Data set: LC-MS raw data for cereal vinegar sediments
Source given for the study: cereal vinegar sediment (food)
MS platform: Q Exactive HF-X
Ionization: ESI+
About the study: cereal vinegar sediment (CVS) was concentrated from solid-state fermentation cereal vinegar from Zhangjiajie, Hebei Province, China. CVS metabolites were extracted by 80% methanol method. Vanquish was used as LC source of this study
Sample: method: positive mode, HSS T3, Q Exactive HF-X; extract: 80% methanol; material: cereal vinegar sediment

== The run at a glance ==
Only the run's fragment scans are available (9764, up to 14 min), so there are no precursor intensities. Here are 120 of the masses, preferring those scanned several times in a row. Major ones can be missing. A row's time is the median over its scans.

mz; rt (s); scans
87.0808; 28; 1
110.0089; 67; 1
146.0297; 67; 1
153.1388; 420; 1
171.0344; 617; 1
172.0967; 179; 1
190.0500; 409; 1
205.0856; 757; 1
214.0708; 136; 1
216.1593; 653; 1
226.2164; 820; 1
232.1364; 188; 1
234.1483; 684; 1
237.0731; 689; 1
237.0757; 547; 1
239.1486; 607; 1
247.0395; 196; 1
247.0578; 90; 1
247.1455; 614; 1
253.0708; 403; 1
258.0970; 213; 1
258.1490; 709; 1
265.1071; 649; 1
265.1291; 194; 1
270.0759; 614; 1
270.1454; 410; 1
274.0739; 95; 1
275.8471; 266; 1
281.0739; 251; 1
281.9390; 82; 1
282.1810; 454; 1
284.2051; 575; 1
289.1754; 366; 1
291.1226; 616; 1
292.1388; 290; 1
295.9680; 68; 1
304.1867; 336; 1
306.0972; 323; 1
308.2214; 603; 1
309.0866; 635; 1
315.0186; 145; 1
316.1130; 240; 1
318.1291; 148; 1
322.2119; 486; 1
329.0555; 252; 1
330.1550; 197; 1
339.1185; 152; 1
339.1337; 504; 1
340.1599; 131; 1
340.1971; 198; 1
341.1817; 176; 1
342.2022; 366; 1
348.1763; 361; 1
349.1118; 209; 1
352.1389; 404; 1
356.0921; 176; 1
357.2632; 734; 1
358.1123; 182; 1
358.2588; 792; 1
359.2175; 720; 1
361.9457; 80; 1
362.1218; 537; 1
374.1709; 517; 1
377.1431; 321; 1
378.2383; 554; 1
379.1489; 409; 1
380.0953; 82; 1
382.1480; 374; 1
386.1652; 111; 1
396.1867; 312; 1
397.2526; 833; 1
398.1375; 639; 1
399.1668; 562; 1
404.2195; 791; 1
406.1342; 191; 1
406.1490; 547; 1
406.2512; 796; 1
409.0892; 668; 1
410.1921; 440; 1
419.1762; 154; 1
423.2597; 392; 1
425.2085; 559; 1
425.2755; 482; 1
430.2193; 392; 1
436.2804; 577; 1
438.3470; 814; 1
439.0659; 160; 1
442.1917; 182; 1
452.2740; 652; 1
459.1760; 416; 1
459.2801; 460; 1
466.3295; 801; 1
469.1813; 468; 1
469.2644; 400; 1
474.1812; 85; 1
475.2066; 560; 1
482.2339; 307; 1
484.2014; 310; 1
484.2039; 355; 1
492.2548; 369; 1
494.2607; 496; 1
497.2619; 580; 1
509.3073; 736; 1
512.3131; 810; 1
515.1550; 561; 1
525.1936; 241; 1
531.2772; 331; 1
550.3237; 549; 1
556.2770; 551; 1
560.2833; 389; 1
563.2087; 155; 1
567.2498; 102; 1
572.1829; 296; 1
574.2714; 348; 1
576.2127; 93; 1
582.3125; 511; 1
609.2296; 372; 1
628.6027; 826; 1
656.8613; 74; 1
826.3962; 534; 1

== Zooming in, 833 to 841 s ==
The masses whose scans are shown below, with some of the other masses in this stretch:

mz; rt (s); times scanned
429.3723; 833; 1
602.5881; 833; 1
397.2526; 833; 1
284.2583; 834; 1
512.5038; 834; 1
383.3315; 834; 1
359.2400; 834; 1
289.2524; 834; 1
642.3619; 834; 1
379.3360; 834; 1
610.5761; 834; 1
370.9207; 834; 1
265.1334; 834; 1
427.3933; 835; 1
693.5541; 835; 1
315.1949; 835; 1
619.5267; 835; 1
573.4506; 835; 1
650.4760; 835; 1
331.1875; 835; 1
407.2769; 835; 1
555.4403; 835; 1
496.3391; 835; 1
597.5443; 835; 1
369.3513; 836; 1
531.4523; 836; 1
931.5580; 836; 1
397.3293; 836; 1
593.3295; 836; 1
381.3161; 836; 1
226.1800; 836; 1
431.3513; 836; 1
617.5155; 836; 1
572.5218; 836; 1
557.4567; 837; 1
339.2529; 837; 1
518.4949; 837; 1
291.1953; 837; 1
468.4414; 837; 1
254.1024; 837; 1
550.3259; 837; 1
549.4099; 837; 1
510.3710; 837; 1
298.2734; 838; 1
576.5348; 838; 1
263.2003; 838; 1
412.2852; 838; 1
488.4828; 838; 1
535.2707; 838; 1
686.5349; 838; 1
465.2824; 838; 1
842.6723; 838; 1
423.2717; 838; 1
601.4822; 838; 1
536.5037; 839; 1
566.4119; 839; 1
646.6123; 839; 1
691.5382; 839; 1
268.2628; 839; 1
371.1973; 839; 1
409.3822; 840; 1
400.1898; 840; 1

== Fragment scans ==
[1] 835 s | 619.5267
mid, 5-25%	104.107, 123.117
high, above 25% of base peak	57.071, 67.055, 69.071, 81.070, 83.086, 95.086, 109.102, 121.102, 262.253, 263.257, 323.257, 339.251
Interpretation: By mass alone: 123.117 C9H15+, 121.102 C9H13+, 109.102 C8H13+, 104.107 C5H14NO+, 95.086 C7H11+, 83.086 C6H11+, 81.070 C6H9+, 69.071 C5H9+, 67.055 C5H7+, 57.071 C4H9+. No confident formula. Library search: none.

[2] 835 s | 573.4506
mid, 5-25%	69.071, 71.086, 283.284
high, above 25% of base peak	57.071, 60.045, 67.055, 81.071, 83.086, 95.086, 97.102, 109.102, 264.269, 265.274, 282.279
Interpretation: By mass alone: 109.102 C8H13+, 97.102 C7H13+, 95.086 C7H11+, 83.086 C6H11+, 81.071 C6H9+, 71.086 C5H11+, 69.071 C5H9+, 60.045 C2H6NO+. No confident formula. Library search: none.

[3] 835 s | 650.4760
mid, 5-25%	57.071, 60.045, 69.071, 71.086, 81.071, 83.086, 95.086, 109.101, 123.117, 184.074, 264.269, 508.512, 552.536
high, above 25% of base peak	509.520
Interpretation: Composition C34H69NO8P+; not identified further. This scan alone may not settle the call.
Fragment ions:
  57.071 = C4H9+
  60.045 = C2H6NO+
  69.071 = C5H9+
  71.086 = C5H11+
  81.071 = C6H9+
  83.086 = C6H11+
  95.086 = C7H11+
  109.101 = C8H13+
  123.117 = C9H15+
  184.074 = C5H15NO4P+
  264.269 = C18H34N+
  508.512 = C33H66NO2+ (CH3O6P lost)

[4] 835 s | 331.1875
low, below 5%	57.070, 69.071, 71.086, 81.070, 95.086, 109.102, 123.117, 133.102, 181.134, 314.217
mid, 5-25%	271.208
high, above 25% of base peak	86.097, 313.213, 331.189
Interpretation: By mass alone: 123.117 C9H15+, 109.102 C8H13+, 95.086 C7H11+, 86.097 C5H12N+, 81.070 C6H9+, 69.071 C5H9+. No confident formula. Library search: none.

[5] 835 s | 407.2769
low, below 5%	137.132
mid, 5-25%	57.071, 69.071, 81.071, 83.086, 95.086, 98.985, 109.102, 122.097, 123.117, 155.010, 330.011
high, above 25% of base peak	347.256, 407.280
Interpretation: By mass alone: 123.117 C9H15+, 122.097 C8H12N+, 109.102 C8H13+, 95.086 C7H11+, 83.086 C6H11+, 81.071 C6H9+, 69.071 C5H9+, 57.071 C4H9+. No confident formula. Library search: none.

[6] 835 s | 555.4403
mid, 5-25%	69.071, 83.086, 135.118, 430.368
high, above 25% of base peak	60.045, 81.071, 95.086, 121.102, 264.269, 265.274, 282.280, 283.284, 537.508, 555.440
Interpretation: By mass alone: 135.118 C10H15+, 121.102 C9H13+, 95.086 C7H11+, 83.086 C6H11+, 81.071 C6H9+, 69.071 C5H9+. No confident formula. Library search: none.

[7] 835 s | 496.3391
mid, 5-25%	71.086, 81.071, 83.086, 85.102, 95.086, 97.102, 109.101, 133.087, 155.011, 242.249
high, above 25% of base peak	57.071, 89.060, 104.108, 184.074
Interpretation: [M+H]+ of LPC 16:0, C24H50NO7P (rule-based lipid annotation).
Fragment ions:
  57.071 = C4H9+
  71.086 = C5H11+
  81.071 = C6H9+
  83.086 = C6H11+
  85.102 = C6H13+
  95.086 = C7H11+
  97.102 = C7H13+
  104.108 = C5H14NO+
  109.101 = C8H13+
  155.011 = C3H8O5P+
  184.074 = C5H15NO4P+
  242.249 = C15H32NO+

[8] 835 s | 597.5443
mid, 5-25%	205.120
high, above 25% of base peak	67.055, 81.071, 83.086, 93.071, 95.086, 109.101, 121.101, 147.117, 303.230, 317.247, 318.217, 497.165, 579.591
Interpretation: By mass alone: 147.117 C11H15+, 121.101 C9H13+, 109.101 C8H13+, 95.086 C7H11+, 93.071 C7H9+, 83.086 C6H11+, 81.071 C6H9+. No confident formula. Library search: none.

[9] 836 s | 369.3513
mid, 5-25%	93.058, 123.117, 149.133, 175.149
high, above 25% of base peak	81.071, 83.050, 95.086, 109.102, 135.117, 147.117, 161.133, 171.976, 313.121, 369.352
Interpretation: Composition C27H45+; not identified further. Possibly formed in the source.
Fragment ions:
  81.071 = C6H9+
  95.086 = C7H11+
  109.102 = C8H13+
  123.117 = C9H15+
  135.117 = C10H15+
  147.117 = C11H15+
  149.133 = C11H17+
  161.133 = C12H17+
  175.149 = C13H19+ (C14H26 lost)
  369.352 = C27H45+ precursor

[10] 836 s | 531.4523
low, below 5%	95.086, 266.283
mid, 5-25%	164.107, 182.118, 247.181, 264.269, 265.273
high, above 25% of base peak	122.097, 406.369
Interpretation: Candidate ion formulas, none certain: C33H59N2O3+, score 0.63. The first would be C33H58N2O3 as [M+H]+. Under C33H59N2O3+: assigned product ions: 406.369 C26H48NO2+, 264.269 C18H34N+, 247.181 C15H23N2O+, 182.118 C10H16NO2+, 164.107 C10H14NO+, 122.097 C8H12N+. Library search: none.

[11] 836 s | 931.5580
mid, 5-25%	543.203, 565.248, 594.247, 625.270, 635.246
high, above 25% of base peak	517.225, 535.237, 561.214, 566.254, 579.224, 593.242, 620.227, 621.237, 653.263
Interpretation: Tentative composition C56H75N4O8+.
Fragment ions:
  561.214 = C33H29N4O5+
  565.248 = C33H33N4O5+
  566.254 = C30H36N3O8+
  593.242 = C34H33N4O6+
  621.237 = C35H33N4O7+
  653.263 = C36H37N4O8+
Ranked candidates for C56H74N4O8 [M+H]+:
  C=CC1=C(C)C2=NC1=CC1=NC(=C(CC)C1=CO)C=C1N=C3C(=C1C)C(=O)OC(OC)(C(=O)OC)C3=C1NC(=C2)C(C)C1CCC(=O)OCC=C(C)CCCC(C)CCCC(C)CCCC(C)C: 16%
  C=CC1=C(C)C2=NC1=CC1=NC(=C(CC)C1=CO)C=C1N=C(C(C(=O)OC)=C1C)C(C(=O)C(=O)OC)=C1NC(=C2)C(C)C1CCC(=O)OCC=C(C)CCCC(C)CCCC(C)CCCC(C)C: 13%
  not listed: 71%

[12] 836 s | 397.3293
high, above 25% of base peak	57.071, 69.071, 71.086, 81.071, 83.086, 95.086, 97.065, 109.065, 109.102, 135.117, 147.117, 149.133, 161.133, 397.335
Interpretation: C24H45O4+ fits the precursor's mass; [M+H]+ of C24H44O4. Structure not assigned.
Fragment ions:
  57.071 = C4H9+
  69.071 = C5H9+
  71.086 = C5H11+
  81.071 = C6H9+
  83.086 = C6H11+
  95.086 = C7H11+
  97.065 = C6H9O+
  109.065 = C7H9O+
  109.102 = C8H13+
  135.117 = C10H15+
  147.117 = C11H15+
  149.133 = C11H17+
  161.133 = C12H17+
  397.335 = C24H45O4+ precursor

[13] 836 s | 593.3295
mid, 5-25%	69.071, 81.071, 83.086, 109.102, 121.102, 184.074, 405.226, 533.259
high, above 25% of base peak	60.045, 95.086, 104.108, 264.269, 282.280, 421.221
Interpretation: By mass alone: 121.102 C9H13+, 109.102 C8H13+, 104.108 C5H14NO+, 95.086 C7H11+, 83.086 C6H11+, 81.071 C6H9+, 69.071 C5H9+, 60.045 C2H6NO+. No confident formula. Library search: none.

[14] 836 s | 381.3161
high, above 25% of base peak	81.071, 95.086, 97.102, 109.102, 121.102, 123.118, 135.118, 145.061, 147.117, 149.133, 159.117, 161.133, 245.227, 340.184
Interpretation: By mass alone: 161.133 C12H17+, 159.117 C12H15+, 149.133 C11H17+, 147.117 C11H15+, 145.061 C5H9N2O3+, 135.118 C10H15+, 123.118 C9H15+, 121.102 C9H13+, 109.102 C8H13+, 97.102 C7H13+, 95.086 C7H11+, 81.071 C6H9+. Candidate ion formulas, none certain: C27H41O+, score 0.46. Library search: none.

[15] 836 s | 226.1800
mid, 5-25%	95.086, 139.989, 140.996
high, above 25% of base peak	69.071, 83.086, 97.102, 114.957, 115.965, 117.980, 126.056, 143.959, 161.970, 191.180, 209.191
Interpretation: Tentative composition C13H24NO2+. The call may need more than this one scan.

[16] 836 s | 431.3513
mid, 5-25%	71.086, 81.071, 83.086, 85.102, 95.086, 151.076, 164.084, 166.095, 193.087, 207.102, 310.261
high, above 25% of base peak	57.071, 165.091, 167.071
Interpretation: Ion C28H47O3+, likely [M+H]+ of C28H46O3; structure open.
Fragment ions:
  57.071 = C4H9+
  71.086 = C5H11+
  81.071 = C6H9+
  83.086 = C6H11+
  85.102 = C6H13+
  95.086 = C7H11+
  151.076 = C9H11O2+
  164.084 = C10H12O2+•
  165.091 = C10H13O2+
  167.071 = C9H11O3+
  193.087 = C11H13O3+
  207.102 = C12H15O3+
Ranked candidates for C28H46O3 [M+H]+:
  CC(=CCC1=C(O)C(C)=C(C)C(=O)C1=O)CCCC(C)CCCC(C)CCCC(C)C: 25%
  CC1=C(C)C2=C(CCC(C)(CCCC(C)CCCC(C)CCCC(C)C)O2)C(=O)C1=O: 19%
  2-hexadecyl-2,7,8-trimethyl-3,4-dihydrochromene-5,6-dione, CCCCCCCCCCCCCCCCC1(C)CCC2=C(O1)C(C)=C(C)C(=O)C2=O: 3%
  not listed: 53%

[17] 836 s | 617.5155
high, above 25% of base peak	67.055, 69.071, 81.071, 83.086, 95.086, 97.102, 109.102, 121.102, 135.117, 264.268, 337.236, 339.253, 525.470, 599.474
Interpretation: By mass alone: 135.117 C10H15+, 121.102 C9H13+, 109.102 C8H13+, 97.102 C7H13+, 95.086 C7H11+, 83.086 C6H11+, 81.071 C6H9+, 69.071 C5H9+, 67.055 C5H7+. No confident formula. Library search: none.

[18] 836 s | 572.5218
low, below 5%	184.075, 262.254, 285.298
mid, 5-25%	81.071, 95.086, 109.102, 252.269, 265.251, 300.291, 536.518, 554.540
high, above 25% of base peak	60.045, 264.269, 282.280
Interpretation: Tentative composition C34H70NO5+.
Fragment ions:
  60.045 = C2H6NO+
  81.071 = C6H9+
  95.086 = C7H11+
  109.102 = C8H13+
  252.269 = C17H34N+
  262.254 = C18H32N+
  264.269 = C18H34N+
  282.280 = C18H36NO+
  300.291 = C18H38NO2+

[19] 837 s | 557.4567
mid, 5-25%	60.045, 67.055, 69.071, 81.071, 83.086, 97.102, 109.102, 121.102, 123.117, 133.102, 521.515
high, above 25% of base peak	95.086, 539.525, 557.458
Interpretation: Tentative composition C36H61O4+. The call may need more than this one scan.
Fragment ions:
  67.055 = C5H7+
  69.071 = C5H9+
  81.071 = C6H9+
  83.086 = C6H11+
  95.086 = C7H11+
  97.102 = C7H13+
  109.102 = C8H13+
  121.102 = C9H13+
  123.117 = C9H15+
  133.102 = C10H13+
  557.458 = C36H61O4+ precursor

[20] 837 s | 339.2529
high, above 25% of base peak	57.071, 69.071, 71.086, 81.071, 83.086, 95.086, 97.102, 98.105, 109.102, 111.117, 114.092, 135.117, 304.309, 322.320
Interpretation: Composition C20H35O4+; not identified further. This ion alone may not settle the call.
Fragment ions:
  57.071 = C4H9+
  69.071 = C5H9+
  71.086 = C5H11+
  81.071 = C6H9+
  83.086 = C6H11+
  95.086 = C7H11+
  97.102 = C7H13+
  109.102 = C8H13+
  111.117 = C8H15+
  135.117 = C10H15+

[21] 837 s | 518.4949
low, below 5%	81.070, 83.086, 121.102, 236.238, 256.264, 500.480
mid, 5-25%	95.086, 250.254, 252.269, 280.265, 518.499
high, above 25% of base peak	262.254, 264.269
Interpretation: Composition C34H64NO2+; not identified further. Class: Sphingolipids.
Fragment ions:
  95.086 = C7H11+
  121.102 = C9H13+
  236.238 = C16H30N+
  250.254 = C17H32N+
  252.269 = C17H34N+
  256.264 = C16H34NO+
  262.254 = C18H32N+
  264.269 = C18H34N+
  280.265 = C18H34NO+
  518.499 = C34H64NO2+ precursor

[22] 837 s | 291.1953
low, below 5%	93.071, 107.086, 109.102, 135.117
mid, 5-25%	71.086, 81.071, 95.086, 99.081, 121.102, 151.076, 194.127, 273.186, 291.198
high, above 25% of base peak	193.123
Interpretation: Composition C18H27O3+; not identified further.
Fragment ions:
  71.086 = C5H11+
  81.071 = C6H9+
  93.071 = C7H9+ (C11H18O3 lost)
  95.086 = C7H11+ (C11H16O3 lost)
  99.081 = C6H11O+ (C12H16O2 lost)
  107.086 = C8H11+ (C10H16O3 lost)
  121.102 = C9H13+ (C9H14O3 lost)
  135.117 = C10H15+ (C8H12O3 lost)
  151.076 = C9H11O2+ (C9H16O lost)
  193.123 = C12H17O2+ (C6H10O lost)
  273.186 = C18H25O2+ (H2O lost)
  291.198 = C18H27O3+ precursor

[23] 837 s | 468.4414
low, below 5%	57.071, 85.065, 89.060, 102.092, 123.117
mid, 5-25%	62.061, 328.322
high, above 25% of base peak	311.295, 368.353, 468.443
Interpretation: [M+H]+ of C29H57NO3; probably CCCCCCCCCCCCCCCCCC(=O)OCCN1C(C)(C)CC(O)CC1(C)C or a near isomer.
Fragment ions:
  62.061 = C2H8NO+
  123.117 = C9H15+
  311.295 = C20H39O2+ (C9H19NO lost)
  328.322 = C20H42NO2+ (C9H16O lost)
  368.353 = C23H46NO2+ (C6H12O lost)
  468.443 = C29H58NO3+ precursor

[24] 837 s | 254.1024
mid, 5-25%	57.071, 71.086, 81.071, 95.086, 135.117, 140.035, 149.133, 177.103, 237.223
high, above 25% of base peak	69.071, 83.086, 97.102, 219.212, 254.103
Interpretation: Tentative composition C12H16NO5+. This ion alone may not settle the call.
Fragment ions:
  57.071 = C4H9+ (C8H7NO5 lost)
  69.071 = C5H9+ (C7H7NO5 lost)
  71.086 = C5H11+ (C7H5NO5 lost)
  81.071 = C6H9+ (C6H7NO5 lost)
  83.086 = C6H11+ (C6H5NO5 lost)
  95.086 = C7H11+ (C5H5NO5 lost)
  97.102 = C7H13+ (C5H3NO5 lost)
  135.117 = C10H15+ (C2HNO5 lost)
  140.035 = C6H6NO3+ (C6H10O2 lost)
  254.103 = C12H16NO5+ precursor

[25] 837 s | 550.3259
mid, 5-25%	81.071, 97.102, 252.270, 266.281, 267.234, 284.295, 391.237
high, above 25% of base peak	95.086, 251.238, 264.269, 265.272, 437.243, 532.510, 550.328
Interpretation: By mass alone: 97.102 C7H13+, 95.086 C7H11+, 81.071 C6H9+. No confident formula. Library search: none.

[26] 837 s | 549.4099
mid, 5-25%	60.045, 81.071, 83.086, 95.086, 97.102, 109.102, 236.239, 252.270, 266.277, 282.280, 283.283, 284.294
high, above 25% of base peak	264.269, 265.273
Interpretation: [M+NH4]+ of HexCer 22:1;O2, C28H53NO8.
Fragment ions:
  60.045 = C2H6NO+
  81.071 = C6H9+
  83.086 = C6H11+
  95.086 = C7H11+
  97.102 = C7H13+
  109.102 = C8H13+
  236.239 = C16H30N+
  252.270 = C17H34N+
  264.269 = C18H34N+
  282.280 = C18H36NO+

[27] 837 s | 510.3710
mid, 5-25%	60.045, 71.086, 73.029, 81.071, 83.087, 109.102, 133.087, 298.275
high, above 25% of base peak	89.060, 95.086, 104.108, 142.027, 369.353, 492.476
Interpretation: Composition C29H53NO4P+; not identified further.
Fragment ions:
  60.045 = C2H6NO+
  71.086 = C5H11+
  81.071 = C6H9+
  83.087 = C6H11+
  95.086 = C7H11+
  104.108 = C5H14NO+
  109.102 = C8H13+
  142.027 = C2H9NO4P+
  369.353 = C27H45+ (C2H8NO4P lost)

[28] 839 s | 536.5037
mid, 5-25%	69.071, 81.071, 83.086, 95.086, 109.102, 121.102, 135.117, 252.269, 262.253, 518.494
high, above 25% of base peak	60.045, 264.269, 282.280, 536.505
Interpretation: Fragments are those of a ceramide. Mass fits Cer 34:2;O2, C34H65NO3, as [M+H]+. Sum composition; the individual chains are not resolved.
Fragment ions:
  60.045 = C2H6NO+
  69.071 = C5H9+
  81.071 = C6H9+
  83.086 = C6H11+
  95.086 = C7H11+
  109.102 = C8H13+
  121.102 = C9H13+
  135.117 = C10H15+
  252.269 = C17H34N+
  262.253 = C18H32N+
  264.269 = C18H34N+
  282.280 = C18H36NO+
  518.494 = C34H64NO2+ (H2O lost)
  536.505 = C34H66NO3+ precursor

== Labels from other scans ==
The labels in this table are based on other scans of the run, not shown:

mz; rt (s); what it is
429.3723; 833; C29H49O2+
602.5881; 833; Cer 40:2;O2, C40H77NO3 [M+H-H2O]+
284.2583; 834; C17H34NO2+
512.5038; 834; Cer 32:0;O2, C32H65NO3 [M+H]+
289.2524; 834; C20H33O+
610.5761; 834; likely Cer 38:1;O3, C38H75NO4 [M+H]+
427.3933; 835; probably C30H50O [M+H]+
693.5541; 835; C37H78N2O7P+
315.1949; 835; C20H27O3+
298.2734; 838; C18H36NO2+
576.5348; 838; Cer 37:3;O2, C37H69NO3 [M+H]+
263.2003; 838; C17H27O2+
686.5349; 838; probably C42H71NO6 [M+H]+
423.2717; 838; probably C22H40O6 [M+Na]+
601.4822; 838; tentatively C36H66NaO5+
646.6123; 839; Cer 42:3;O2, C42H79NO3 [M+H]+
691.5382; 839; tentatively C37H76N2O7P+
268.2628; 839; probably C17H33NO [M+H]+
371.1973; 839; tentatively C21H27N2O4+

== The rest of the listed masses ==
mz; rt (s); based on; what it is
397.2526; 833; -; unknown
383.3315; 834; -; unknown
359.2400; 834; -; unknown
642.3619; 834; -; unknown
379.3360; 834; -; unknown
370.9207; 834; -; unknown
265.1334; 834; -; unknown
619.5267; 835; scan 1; unknown
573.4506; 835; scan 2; unknown
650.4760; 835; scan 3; probably C34H69NO8P+
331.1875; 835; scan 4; unknown
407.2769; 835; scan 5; unknown
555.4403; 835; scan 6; unknown
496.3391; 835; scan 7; LPC 16:0, C24H50NO7P [M+H]+
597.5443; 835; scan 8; unknown
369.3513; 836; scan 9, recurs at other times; C27H45+ (perhaps background, or a peak's tail)
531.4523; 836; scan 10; unknown
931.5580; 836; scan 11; tentatively C56H75N4O8+
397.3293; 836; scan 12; probably C24H44O4 [M+H]+
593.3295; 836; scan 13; unknown
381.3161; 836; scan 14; unknown
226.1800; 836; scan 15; tentatively C13H24NO2+
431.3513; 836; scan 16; probably C28H46O3 [M+H]+
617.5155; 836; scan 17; unknown
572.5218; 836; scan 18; tentatively C34H70NO5+
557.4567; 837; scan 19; tentatively C36H61O4+
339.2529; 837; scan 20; probably C20H35O4+
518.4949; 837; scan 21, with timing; probably [M+H-H2O]+ of the molecule that gives 536.5037 (Cer 34:2;O2)
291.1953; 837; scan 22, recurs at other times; C18H27O3+ (perhaps background, or a peak's tail)
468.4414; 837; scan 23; likely CCCCCCCCCCCCCCCCCC(=O)OCCN1C(C)(C)CC(O)CC1(C)C or an isomer, C29H57NO3 [M+H]+, usually a lab contaminant
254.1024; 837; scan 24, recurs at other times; tentatively C12H16NO5+ (perhaps background, or a peak's tail)
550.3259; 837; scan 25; unknown
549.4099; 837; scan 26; HexCer 22:1;O2, C28H53NO8 [M+NH4]+
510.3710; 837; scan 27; C29H53NO4P+
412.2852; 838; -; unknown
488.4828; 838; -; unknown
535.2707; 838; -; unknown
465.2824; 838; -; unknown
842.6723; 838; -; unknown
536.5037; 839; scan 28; Cer 34:2;O2, C34H65NO3 [M+H]+
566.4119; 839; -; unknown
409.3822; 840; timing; probably [M+H-H2O]+ of the molecule that gives 427.3933 (C30H50O)
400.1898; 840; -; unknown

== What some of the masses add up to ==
- At 835 s, 2 masses probably come from one molecule, C30H50O: 427.3933 [M+H]+ and 409.3822 [M+H-H2O]+.
- At 839 s, 2 masses probably come from one molecule, Cer 34:2;O2 (C34H65NO3): 536.5037 [M+H]+ and 518.4949 [M+H-H2O]+.